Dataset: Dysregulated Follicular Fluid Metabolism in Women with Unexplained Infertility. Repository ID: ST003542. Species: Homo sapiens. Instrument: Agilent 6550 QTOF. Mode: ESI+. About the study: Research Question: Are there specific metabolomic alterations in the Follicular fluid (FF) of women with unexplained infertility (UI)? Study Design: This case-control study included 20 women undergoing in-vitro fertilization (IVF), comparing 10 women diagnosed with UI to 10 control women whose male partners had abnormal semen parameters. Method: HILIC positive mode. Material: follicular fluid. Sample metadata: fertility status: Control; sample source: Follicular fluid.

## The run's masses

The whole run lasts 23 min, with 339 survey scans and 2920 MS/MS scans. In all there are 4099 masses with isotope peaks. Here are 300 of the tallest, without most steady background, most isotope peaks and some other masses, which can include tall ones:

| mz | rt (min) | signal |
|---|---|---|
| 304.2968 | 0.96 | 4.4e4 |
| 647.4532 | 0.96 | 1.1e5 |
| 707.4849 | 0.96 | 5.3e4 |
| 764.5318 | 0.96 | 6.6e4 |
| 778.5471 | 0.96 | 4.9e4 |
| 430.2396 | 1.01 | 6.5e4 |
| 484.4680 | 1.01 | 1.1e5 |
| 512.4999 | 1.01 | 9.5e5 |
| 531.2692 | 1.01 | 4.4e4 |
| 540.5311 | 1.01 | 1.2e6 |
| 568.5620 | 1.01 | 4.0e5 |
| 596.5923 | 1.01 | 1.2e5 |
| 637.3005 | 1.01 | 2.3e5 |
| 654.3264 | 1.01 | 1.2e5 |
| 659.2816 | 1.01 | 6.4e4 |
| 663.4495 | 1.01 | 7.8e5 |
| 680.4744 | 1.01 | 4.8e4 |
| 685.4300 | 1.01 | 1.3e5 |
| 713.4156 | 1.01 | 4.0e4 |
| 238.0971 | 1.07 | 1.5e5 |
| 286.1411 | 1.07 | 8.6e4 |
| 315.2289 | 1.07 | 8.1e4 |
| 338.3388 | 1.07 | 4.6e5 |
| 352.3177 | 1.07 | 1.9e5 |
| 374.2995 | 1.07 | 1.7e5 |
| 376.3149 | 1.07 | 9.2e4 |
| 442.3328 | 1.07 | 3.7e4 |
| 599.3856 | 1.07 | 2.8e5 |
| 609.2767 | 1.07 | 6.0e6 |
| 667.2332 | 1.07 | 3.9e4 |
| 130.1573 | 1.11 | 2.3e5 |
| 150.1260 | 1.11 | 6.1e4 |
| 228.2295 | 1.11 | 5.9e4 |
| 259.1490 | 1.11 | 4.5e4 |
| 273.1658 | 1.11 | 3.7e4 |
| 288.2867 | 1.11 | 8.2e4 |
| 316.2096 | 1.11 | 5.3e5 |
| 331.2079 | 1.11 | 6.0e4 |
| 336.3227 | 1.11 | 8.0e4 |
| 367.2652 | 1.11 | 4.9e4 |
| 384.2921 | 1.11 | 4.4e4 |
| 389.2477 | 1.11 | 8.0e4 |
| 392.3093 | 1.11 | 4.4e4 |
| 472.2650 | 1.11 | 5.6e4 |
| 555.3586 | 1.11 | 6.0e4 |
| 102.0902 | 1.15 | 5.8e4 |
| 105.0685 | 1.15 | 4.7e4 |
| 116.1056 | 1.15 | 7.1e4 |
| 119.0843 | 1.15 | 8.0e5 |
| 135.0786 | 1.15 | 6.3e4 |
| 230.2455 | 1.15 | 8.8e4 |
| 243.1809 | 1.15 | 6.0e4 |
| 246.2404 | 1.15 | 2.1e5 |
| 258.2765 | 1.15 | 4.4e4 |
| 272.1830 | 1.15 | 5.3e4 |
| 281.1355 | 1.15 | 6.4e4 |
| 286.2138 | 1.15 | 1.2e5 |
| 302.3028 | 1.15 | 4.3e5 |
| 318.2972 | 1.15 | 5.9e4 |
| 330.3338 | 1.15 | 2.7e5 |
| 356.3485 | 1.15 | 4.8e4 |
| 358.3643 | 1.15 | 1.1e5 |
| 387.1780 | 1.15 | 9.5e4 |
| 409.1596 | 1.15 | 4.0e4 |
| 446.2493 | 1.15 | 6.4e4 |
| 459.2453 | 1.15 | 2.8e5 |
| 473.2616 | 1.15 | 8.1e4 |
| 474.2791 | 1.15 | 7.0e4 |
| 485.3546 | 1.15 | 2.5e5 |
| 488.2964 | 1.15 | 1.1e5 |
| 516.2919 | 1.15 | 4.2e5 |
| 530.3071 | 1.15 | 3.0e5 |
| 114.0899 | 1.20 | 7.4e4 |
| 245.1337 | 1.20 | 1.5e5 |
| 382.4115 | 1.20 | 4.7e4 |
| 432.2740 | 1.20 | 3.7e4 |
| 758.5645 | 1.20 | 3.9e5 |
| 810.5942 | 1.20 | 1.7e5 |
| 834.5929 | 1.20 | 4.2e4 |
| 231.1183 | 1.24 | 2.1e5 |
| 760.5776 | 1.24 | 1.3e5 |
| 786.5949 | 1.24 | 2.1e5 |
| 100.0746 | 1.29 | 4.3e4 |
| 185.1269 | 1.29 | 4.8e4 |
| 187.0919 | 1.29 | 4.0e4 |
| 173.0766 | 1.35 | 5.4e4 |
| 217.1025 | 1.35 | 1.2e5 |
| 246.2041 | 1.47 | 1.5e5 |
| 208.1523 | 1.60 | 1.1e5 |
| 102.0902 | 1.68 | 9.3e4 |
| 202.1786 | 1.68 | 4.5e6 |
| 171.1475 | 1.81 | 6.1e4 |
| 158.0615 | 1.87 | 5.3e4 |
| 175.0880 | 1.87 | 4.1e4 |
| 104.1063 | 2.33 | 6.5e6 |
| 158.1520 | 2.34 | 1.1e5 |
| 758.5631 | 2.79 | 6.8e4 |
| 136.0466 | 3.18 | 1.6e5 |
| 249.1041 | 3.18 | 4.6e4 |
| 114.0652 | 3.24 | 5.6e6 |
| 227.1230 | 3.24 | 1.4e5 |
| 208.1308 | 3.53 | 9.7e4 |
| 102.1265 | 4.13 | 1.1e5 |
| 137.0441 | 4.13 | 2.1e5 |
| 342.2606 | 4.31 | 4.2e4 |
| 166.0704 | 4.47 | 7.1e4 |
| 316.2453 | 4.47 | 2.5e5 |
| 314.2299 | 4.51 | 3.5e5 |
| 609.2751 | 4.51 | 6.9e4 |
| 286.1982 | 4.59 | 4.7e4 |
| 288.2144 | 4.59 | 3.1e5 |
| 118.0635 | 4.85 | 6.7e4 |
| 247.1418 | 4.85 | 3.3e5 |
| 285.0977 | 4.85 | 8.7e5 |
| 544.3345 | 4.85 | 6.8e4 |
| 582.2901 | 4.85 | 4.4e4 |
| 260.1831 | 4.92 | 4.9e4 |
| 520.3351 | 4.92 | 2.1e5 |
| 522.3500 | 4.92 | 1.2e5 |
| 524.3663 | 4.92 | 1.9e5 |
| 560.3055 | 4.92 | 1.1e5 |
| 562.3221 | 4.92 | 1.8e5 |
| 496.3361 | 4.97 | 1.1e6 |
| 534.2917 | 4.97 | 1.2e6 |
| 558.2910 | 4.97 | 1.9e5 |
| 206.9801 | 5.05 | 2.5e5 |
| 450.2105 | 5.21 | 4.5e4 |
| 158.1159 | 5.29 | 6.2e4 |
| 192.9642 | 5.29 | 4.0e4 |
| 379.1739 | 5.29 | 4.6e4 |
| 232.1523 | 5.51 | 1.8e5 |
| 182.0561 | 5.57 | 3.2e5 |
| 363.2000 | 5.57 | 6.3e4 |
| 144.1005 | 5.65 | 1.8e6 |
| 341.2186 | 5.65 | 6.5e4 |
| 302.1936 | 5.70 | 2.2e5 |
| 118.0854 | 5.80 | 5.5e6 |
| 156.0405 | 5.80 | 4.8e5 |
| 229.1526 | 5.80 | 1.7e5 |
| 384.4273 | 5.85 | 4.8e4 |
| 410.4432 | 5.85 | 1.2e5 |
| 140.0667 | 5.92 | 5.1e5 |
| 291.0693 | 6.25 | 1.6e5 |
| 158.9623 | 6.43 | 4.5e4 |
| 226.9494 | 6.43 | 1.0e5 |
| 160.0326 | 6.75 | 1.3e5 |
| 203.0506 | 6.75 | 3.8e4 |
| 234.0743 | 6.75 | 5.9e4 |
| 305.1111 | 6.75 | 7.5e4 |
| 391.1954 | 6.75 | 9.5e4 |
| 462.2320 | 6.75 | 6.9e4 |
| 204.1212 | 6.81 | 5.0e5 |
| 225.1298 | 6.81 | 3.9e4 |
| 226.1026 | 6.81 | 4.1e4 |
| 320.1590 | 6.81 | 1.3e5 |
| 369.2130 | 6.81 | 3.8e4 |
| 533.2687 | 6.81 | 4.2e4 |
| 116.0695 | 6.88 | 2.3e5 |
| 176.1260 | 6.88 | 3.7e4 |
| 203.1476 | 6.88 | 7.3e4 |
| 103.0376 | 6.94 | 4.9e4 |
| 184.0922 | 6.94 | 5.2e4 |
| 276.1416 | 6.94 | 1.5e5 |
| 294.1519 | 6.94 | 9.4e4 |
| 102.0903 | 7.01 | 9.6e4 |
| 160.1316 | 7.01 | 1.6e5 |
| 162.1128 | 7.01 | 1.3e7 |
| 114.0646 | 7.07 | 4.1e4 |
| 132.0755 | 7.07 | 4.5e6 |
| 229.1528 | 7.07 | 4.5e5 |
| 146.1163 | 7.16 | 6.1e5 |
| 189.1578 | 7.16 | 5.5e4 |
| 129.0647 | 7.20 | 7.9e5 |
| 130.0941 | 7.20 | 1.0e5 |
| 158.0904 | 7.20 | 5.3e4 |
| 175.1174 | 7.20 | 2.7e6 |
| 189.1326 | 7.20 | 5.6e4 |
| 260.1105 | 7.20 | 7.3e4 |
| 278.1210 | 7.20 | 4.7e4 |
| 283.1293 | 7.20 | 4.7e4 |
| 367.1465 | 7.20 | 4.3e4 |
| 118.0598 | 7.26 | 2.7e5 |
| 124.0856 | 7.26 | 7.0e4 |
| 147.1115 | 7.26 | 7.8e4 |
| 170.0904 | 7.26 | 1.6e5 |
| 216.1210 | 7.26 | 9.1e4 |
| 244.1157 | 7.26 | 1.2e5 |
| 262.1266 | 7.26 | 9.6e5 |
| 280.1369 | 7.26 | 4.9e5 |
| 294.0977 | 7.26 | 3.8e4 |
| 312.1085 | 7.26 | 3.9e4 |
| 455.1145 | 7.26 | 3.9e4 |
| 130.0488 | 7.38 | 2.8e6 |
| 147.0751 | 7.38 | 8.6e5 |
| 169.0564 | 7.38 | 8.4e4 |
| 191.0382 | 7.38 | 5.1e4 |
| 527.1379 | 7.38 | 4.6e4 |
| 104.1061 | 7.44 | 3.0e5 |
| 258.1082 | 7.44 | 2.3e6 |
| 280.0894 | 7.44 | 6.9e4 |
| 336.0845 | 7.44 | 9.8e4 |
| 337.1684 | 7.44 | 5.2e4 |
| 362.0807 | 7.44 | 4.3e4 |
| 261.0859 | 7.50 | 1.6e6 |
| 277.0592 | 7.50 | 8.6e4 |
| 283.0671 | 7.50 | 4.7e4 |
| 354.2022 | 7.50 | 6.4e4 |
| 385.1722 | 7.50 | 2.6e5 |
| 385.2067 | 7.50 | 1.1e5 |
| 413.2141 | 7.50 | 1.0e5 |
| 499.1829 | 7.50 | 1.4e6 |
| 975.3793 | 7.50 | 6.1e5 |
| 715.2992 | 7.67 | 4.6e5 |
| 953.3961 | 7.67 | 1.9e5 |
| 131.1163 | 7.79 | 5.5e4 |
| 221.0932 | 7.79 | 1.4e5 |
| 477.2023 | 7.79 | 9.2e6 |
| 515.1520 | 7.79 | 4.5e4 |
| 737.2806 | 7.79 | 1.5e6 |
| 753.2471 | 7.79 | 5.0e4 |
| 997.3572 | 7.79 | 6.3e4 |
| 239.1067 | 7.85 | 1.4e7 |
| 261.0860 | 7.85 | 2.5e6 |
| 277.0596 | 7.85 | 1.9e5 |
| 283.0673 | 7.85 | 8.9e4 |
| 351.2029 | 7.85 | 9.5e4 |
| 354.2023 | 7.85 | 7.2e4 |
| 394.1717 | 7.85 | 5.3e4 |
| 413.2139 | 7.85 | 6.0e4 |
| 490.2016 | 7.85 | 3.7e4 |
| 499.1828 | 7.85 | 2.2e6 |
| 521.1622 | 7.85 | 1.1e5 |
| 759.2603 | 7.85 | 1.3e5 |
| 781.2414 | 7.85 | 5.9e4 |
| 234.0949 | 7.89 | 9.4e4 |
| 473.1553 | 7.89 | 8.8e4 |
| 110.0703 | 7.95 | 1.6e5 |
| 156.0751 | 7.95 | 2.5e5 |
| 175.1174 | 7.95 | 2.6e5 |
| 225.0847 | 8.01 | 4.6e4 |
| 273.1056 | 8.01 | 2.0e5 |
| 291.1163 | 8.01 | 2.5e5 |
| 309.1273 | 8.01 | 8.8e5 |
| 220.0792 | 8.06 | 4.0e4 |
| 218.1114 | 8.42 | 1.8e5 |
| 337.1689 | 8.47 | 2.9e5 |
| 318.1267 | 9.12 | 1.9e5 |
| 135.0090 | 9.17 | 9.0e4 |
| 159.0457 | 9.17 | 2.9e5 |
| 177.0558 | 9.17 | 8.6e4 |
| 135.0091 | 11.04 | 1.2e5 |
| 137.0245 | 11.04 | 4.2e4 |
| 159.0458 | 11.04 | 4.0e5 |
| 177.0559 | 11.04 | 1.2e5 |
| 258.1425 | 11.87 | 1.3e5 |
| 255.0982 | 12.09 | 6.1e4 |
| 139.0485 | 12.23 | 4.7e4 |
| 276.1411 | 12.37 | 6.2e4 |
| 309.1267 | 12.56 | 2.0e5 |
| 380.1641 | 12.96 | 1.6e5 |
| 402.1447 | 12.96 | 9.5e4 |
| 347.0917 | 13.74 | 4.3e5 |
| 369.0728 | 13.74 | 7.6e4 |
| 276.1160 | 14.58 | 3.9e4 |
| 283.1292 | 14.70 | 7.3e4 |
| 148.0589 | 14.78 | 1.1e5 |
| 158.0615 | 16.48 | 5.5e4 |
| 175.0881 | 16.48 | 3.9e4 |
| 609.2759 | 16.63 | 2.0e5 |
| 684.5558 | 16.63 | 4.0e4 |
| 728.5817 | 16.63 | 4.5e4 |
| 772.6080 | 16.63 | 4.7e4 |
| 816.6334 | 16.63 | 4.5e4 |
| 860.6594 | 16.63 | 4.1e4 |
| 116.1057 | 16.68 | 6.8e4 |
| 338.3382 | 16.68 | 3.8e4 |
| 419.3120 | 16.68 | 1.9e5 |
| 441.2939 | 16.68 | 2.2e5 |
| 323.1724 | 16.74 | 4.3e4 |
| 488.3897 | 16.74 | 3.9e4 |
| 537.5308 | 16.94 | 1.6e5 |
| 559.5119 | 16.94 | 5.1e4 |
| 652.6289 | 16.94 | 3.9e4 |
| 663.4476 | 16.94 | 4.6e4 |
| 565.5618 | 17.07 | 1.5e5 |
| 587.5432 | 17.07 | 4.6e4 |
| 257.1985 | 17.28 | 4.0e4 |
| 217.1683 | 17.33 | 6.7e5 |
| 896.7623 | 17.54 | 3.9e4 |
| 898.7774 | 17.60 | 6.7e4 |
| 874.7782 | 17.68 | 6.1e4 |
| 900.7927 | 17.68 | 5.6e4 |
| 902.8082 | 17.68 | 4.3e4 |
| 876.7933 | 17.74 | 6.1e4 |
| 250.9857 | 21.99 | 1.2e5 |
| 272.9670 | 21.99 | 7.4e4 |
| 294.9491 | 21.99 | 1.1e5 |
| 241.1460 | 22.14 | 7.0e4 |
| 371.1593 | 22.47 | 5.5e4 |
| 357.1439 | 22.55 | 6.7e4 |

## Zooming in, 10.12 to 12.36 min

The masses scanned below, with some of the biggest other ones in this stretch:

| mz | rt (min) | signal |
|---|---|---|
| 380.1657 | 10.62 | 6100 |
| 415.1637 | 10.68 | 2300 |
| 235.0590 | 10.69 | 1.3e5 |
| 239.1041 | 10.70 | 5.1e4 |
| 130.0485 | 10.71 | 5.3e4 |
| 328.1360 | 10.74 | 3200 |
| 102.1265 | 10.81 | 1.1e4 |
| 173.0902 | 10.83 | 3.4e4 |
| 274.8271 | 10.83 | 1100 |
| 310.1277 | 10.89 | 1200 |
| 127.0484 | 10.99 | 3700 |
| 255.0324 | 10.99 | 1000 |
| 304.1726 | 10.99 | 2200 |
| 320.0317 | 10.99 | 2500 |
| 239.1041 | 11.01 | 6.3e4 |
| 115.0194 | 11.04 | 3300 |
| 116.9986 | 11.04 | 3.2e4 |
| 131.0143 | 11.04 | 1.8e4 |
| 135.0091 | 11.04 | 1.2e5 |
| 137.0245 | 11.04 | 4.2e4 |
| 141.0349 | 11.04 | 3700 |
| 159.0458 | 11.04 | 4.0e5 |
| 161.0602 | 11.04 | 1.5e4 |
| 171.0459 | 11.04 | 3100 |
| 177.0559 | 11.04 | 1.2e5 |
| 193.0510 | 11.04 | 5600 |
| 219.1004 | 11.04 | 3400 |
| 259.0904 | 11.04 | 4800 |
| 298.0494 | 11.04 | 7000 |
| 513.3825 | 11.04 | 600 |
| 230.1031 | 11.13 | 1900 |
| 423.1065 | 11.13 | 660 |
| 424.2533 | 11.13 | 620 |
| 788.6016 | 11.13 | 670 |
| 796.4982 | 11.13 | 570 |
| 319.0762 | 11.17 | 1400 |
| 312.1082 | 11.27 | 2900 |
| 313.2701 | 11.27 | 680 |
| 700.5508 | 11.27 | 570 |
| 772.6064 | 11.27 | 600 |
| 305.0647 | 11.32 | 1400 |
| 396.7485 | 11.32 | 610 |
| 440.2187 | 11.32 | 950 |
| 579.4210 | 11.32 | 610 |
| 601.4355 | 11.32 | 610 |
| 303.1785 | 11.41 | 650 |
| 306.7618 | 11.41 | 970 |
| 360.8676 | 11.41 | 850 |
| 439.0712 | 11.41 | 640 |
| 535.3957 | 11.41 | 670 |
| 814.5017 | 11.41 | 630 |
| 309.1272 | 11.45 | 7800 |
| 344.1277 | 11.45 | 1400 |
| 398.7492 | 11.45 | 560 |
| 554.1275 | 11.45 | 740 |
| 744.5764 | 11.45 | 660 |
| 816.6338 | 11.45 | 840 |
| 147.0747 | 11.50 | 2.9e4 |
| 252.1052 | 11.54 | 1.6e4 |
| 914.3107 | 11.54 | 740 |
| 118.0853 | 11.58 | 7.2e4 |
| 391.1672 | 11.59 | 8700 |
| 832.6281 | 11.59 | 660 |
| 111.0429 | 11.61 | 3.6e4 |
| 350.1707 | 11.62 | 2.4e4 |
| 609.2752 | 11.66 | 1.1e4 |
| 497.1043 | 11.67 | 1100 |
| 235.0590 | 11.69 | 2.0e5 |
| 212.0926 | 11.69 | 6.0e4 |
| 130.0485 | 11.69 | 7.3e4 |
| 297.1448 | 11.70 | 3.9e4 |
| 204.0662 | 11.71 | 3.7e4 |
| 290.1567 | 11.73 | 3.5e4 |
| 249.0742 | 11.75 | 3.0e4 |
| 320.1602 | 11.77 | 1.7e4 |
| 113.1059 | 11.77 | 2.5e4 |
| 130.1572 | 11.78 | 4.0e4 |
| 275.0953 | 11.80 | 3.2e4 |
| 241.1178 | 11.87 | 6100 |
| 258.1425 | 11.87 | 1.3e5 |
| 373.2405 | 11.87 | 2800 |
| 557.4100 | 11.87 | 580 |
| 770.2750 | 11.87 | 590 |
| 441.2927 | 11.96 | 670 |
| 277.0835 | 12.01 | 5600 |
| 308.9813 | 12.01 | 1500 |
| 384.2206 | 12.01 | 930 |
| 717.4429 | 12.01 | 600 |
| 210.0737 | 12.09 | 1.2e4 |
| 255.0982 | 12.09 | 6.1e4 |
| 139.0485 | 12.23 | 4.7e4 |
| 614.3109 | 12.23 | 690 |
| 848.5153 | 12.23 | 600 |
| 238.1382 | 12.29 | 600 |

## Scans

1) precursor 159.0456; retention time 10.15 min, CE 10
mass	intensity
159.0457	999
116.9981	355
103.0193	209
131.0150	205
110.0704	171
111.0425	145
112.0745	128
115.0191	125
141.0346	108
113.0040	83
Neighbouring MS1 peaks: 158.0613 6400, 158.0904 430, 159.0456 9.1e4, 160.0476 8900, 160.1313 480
Losses from the precursor: H2O to 141.0346, C2H4 to 131.0150, C3H6 to 116.9981, CH4S to 111.0425.

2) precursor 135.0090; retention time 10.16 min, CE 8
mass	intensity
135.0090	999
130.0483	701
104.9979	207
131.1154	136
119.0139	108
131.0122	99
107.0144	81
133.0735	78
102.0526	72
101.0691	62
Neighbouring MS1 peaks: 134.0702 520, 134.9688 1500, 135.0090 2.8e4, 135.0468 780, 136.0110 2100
Losses from the precursor: CO to 107.0144, CH2O to 104.9979.

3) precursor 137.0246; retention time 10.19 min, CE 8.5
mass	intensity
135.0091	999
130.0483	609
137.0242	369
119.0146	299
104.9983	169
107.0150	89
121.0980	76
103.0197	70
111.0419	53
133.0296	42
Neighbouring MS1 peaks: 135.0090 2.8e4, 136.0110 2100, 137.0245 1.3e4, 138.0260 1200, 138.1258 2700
Losses from the precursor: H2O to 119.0146, CH4O to 104.9983.

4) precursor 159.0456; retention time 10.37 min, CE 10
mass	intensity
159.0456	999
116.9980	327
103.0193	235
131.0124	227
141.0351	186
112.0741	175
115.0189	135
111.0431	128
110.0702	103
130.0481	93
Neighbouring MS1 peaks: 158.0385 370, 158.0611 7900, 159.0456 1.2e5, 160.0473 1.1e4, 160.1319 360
Tentative composition C7H11O2S+. May be an in-source fragment.

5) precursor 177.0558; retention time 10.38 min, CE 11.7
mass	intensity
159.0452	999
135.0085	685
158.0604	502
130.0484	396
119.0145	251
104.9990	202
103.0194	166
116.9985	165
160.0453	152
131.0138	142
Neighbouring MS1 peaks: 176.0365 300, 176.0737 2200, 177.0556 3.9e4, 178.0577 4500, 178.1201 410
Reads as iron adduct ion (FeC6H17O2+). (p = 0.85)

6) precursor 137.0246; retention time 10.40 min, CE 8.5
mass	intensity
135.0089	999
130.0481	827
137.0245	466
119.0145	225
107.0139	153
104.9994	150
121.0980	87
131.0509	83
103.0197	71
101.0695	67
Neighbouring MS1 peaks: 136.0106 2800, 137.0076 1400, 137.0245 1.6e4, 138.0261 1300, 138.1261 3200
Losses from the precursor: H2O to 119.0145, CH2O to 107.0139, CH4O to 104.9994.

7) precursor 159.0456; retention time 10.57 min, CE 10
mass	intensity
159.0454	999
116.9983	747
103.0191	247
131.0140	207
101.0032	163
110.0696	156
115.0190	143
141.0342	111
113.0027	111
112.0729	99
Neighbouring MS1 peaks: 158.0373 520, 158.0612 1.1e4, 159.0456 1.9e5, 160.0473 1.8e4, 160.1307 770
Losses from the precursor: H2O to 141.0342, C2H4 to 131.0140, C3H6 to 116.9983. Fragments with one fitting formula: 110.0696 C5H8N3+. Often a marker: 110.0696 (histidine immonium); isomers are possible.

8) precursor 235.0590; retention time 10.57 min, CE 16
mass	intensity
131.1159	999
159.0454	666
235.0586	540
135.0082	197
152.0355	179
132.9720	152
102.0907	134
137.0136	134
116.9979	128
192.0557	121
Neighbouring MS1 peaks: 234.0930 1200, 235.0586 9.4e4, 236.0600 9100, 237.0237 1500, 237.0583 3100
Fragments with one fitting formula: 102.0907 C5H12NO+.

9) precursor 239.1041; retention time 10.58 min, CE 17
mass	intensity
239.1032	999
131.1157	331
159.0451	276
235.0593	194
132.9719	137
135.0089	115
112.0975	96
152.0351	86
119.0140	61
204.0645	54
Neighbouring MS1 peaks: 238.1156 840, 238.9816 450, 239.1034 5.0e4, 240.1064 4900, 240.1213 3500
Tentative composition C8H19N2O4S+. The call may need more than this one scan.

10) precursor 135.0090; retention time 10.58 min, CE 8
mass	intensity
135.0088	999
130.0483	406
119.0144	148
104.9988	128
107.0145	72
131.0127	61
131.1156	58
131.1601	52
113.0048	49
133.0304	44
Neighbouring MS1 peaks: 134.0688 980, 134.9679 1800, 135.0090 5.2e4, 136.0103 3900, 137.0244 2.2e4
Losses from the precursor: CO to 107.0145, CH2O to 104.9988.

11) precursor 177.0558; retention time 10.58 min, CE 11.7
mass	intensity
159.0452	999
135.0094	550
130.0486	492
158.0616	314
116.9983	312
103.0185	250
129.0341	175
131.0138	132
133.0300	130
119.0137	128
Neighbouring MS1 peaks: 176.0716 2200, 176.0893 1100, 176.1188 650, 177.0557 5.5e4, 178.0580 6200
Reads as iron adduct ion (FeC6H17O2+). (p = 0.85)

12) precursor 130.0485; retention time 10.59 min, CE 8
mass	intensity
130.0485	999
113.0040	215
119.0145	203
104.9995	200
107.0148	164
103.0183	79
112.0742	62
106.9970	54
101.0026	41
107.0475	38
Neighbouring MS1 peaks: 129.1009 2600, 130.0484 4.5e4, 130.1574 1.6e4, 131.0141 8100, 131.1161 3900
Tentative composition C5H8NO3+. A better scan would help confirm this.

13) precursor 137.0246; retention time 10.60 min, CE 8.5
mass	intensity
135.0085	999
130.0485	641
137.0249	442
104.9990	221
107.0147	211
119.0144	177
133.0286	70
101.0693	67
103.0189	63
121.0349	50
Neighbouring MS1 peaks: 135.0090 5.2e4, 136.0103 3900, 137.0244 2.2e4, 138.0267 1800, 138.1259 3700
Losses from the precursor: H2O to 119.0144, CH2O to 107.0147, CH4O to 104.9990.

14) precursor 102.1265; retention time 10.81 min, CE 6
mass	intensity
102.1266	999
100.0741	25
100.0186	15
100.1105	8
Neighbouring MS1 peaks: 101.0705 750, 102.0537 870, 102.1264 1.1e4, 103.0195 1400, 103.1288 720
Tentative composition C6H16N+. May be an in-source fragment.

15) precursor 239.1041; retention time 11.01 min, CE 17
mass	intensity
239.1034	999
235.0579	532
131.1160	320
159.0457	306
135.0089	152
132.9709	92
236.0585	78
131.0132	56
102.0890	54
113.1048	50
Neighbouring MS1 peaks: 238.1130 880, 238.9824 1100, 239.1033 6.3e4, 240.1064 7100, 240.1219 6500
Tentative composition C8H19N2O4S+. The call may need more than this one scan.

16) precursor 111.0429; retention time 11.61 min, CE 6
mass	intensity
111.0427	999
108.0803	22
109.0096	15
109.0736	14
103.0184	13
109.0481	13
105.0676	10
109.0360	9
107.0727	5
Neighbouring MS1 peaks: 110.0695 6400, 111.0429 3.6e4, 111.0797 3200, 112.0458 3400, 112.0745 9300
No confident match or formula.

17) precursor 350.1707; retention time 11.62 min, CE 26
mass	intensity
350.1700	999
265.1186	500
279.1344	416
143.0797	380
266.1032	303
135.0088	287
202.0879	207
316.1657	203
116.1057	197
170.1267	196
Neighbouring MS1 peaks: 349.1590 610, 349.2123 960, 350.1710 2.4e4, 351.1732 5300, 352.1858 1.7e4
Fragments with one fitting formula: 170.1267 C8H16N3O+, 143.0797 C6H11N2O2+. Formula candidates: C14H28N3O5S+, score 0.15.

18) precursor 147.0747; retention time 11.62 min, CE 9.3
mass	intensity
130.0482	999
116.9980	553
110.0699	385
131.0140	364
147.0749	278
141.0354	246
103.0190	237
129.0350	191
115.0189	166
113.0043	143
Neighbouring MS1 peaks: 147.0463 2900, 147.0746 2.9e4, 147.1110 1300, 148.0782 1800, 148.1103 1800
Tentative composition C5H11N2O3+. Another ion of the same compound would help confirm this. Much of the strong signal is not assigned to this ion.

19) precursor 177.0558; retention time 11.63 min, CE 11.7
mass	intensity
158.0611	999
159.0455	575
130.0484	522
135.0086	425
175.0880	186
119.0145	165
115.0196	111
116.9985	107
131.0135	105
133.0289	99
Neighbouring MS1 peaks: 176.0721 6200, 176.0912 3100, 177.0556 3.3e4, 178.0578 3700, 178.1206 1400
Reads as iron adduct ion (FeC6H17O2+). A better scan would help confirm this. (p = 0.83)

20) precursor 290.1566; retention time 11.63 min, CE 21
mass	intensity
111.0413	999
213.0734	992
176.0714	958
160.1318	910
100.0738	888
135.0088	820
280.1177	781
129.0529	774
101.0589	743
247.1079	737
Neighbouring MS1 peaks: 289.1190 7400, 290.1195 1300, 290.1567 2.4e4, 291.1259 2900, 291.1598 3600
Unassigned.

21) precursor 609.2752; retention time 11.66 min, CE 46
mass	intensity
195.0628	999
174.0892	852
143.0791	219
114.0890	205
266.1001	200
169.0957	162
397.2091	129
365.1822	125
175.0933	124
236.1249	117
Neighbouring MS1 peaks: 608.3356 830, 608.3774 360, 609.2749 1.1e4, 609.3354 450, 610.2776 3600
Tentatively Reserpine, COC(=O)C1C2CC3c4[nH]c5cc(OC)ccc5c4CCN3CC2CC(OC(=O)c2cc(OC)c(OC)c(OC)c2)C1OC (C33H40N2O9, [M+H]+). (p = 0.61).
Assigned peaks: 169.0957 = C8H13N2O2+; 174.0892 = C11H12NO+; 195.0628 = C10H11O4+; 236.1249 = C13H18NO3+; 266.1001 = C13H16NO5+; 365.1822 = C22H25N2O3+; 397.2091 = C23H29N2O4+
Structure candidates for C33H40N2O9 [M+H]+, most likely first: Reserpine, COC(=O)C1C2CC3c4[nH]c5cc(OC)ccc5c4CCN3CC2CC(OC(=O)c2cc(OC)c(OC)c(OC)c2)C1OC, p=61%; Methoserpidine, COC(=O)C1C2CC3c4[nH]c5ccc(OC)cc5c4CCN3CC2CC(OC(=O)c2cc(OC)c(OC)c(OC)c2)C1OC, p=12%; not listed, p=27%

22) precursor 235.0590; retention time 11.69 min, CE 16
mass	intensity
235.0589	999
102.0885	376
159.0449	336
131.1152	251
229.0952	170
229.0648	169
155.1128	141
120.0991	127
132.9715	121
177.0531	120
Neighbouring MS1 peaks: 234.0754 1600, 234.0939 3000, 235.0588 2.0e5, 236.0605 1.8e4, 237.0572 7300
No confident match or formula.

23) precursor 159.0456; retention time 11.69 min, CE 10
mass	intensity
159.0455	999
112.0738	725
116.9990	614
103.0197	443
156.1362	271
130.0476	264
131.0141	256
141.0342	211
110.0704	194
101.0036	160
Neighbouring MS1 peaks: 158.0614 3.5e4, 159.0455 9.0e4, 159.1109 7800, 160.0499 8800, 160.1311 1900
Losses from the precursor: H2O to 141.0342, C2H4 to 131.0141, C3H6 to 116.9990.

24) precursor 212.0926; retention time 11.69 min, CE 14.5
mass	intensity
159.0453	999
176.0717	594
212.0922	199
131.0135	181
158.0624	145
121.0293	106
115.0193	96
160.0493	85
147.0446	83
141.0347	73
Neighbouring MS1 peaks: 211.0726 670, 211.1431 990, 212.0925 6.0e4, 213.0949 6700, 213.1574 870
Losses from the precursor: 2 H2O to 176.0717, C3H9NO2 to 121.0293. Formula candidates: C7H18NO4S+, score 0.41.

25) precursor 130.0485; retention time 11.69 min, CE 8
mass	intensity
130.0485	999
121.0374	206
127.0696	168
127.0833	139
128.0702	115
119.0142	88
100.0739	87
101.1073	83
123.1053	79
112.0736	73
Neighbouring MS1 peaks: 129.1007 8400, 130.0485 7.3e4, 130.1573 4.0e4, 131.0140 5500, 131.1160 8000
Composition C5H8NO3+; not identified further. A better scan would help confirm this.

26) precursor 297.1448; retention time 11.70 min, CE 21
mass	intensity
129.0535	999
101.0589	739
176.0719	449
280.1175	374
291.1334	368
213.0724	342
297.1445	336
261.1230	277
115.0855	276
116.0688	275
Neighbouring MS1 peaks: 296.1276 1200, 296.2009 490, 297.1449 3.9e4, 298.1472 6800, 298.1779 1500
Losses from the precursor: NH3 to 280.1175, 2 H2O to 261.1230. Fragments with one fitting formula: 116.0688 C5H10NO2+, 115.0855 C5H11N2O+. Formula candidates: C11H25N2O5S+, score 0.32.

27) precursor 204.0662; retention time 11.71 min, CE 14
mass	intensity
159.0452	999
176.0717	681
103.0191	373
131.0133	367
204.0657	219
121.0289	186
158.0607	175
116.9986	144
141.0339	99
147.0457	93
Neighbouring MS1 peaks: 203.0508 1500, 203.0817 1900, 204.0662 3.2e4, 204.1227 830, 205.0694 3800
Losses from the precursor: CO to 176.0717, CH3NO to 159.0452, CH2O2 to 158.0607.

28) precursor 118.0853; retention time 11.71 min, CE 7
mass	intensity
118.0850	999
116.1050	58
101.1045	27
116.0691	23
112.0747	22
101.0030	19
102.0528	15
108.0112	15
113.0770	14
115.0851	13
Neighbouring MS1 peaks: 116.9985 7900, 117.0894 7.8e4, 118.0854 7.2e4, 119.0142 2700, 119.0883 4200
Composition C5H12NO2+; not identified further. A better scan would help confirm this.

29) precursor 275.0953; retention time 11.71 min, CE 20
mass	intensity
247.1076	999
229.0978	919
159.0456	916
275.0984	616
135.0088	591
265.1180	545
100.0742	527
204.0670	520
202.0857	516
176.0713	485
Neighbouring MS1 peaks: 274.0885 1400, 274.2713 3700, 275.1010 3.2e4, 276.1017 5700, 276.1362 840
Not annotated.

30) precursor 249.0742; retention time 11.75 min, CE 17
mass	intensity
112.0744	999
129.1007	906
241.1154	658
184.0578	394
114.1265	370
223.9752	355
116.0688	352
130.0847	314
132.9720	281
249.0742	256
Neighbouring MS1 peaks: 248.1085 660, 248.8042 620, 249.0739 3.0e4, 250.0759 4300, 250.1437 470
Fragments with one fitting formula: 116.0688 C5H10NO2+.

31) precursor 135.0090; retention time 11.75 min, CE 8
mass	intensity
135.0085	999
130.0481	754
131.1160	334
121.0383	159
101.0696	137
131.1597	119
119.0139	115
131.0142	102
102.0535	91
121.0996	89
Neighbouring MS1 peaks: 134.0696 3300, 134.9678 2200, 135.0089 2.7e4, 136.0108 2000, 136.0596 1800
No confident match or formula.

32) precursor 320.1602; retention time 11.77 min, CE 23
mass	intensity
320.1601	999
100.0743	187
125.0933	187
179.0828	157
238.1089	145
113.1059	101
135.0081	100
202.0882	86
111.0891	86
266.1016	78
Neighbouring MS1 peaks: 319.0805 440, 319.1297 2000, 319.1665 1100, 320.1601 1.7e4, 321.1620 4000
Fragments with one fitting formula: 113.1059 C6H13N2+.

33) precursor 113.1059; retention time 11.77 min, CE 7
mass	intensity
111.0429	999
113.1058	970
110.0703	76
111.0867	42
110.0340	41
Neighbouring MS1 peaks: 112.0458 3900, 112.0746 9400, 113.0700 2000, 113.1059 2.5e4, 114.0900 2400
Tentative composition C6H13N2+. May be an in-source fragment.

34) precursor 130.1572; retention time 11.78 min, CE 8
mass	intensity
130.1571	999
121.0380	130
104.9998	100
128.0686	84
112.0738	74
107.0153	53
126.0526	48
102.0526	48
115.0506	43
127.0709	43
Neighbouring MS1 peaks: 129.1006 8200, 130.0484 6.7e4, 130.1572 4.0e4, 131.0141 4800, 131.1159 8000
Unassigned. The spectrum may be mixed.

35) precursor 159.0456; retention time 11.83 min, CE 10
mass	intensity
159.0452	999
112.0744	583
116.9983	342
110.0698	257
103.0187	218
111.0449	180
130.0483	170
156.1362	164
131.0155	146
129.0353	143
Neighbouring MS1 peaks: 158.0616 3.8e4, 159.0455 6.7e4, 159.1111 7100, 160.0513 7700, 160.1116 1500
Losses from the precursor: C2H4 to 131.0155, CH2O to 129.0353, C3H6 to 116.9983. Fragments with one fitting formula: 110.0698 C5H8N3+. Often a marker: 110.0698 (histidine immonium); isomers are possible.

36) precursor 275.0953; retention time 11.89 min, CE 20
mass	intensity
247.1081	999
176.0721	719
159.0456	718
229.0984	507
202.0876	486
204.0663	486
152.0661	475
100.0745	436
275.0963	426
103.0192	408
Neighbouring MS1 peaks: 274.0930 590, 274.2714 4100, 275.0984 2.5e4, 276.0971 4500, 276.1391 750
No annotation.

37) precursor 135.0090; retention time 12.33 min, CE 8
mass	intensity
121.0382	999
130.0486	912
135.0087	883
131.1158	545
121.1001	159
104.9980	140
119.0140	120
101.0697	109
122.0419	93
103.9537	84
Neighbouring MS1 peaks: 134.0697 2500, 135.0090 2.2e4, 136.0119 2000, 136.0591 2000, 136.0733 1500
Losses from the precursor: CH2O to 104.9980.

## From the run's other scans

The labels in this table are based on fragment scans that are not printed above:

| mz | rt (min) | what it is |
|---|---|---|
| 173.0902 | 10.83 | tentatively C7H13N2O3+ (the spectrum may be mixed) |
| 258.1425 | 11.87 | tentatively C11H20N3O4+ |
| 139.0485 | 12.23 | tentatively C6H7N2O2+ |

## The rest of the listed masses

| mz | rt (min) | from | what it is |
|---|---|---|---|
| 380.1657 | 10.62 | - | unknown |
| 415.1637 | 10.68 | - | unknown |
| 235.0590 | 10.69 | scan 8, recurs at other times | unknown (perhaps background, or a peak's tail) |
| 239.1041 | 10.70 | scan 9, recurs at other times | tentatively C8H19N2O4S+ (perhaps background, or a peak's tail) |
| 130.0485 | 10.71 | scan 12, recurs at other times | tentatively C5H8NO3+ (perhaps background, or a peak's tail) |
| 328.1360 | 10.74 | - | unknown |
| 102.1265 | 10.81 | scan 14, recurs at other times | tentatively C6H16N+ (perhaps background, or a peak's tail) |
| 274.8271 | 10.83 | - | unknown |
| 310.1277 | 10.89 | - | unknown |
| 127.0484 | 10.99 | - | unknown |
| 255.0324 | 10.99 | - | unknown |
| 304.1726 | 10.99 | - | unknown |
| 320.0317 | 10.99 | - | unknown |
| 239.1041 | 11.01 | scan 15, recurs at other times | tentatively C8H19N2O4S+ (perhaps background, or a peak's tail) |
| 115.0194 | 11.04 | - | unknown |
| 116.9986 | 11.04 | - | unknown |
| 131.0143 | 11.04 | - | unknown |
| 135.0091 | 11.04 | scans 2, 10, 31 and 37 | unknown |
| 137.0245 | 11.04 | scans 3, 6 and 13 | unknown |
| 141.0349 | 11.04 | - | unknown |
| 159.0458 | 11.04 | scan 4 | tentatively C7H11O2S+ |
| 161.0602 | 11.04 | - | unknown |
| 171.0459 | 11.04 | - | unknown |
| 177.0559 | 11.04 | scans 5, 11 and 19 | probably an iron adduct ion |
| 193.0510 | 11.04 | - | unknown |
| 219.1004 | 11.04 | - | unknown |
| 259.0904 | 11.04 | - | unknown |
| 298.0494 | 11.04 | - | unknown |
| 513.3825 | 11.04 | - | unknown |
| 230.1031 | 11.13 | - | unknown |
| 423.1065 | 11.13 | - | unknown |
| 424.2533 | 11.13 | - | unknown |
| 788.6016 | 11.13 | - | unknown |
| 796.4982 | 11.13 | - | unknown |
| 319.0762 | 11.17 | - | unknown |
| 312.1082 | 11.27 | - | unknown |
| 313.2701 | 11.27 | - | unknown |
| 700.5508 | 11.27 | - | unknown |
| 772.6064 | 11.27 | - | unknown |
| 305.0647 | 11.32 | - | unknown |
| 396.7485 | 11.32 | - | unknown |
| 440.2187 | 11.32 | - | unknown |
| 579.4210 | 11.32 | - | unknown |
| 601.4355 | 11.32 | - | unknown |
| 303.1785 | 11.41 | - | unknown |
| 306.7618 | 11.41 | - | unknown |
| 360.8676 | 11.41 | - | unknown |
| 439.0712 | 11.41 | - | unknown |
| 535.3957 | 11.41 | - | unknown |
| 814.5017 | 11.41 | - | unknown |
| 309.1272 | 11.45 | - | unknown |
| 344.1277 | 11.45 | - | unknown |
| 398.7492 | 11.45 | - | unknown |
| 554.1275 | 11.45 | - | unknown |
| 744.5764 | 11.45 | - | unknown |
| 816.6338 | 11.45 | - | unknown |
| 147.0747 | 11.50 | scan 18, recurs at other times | tentatively C5H11N2O3+ (the spectrum may be mixed) (perhaps background, or a peak's tail) |
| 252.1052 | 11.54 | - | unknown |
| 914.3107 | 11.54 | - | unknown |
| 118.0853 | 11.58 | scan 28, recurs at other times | probably C5H12NO2+ (perhaps background, or a peak's tail) |
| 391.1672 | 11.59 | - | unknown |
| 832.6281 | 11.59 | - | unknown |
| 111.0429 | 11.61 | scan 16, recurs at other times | unknown (perhaps background, or a peak's tail) |
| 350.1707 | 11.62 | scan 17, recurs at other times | unknown (perhaps background, or a peak's tail) |
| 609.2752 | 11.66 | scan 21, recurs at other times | tentatively Reserpine, C33H40N2O9 [M+H]+, often an added standard (perhaps background, or a peak's tail) |
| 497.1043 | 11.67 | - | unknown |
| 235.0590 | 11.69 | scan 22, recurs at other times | unknown (perhaps background, or a peak's tail) |
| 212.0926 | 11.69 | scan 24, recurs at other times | unknown (perhaps background, or a peak's tail) |
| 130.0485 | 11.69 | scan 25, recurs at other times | probably C5H8NO3+ (perhaps background, or a peak's tail) |
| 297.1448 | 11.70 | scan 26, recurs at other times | unknown (perhaps background, or a peak's tail) |
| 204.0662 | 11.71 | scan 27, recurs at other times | unknown (perhaps background, or a peak's tail) |
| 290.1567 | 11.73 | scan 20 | unknown |
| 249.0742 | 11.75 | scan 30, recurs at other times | unknown (perhaps background, or a peak's tail) |
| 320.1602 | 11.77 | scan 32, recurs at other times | unknown (perhaps background, or a peak's tail) |
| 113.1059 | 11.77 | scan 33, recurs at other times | tentatively C6H13N2+ (perhaps background, or a peak's tail) |
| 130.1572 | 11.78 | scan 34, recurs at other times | unknown (perhaps background, or a peak's tail) |
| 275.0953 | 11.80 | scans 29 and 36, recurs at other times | unknown (perhaps background, or a peak's tail) |
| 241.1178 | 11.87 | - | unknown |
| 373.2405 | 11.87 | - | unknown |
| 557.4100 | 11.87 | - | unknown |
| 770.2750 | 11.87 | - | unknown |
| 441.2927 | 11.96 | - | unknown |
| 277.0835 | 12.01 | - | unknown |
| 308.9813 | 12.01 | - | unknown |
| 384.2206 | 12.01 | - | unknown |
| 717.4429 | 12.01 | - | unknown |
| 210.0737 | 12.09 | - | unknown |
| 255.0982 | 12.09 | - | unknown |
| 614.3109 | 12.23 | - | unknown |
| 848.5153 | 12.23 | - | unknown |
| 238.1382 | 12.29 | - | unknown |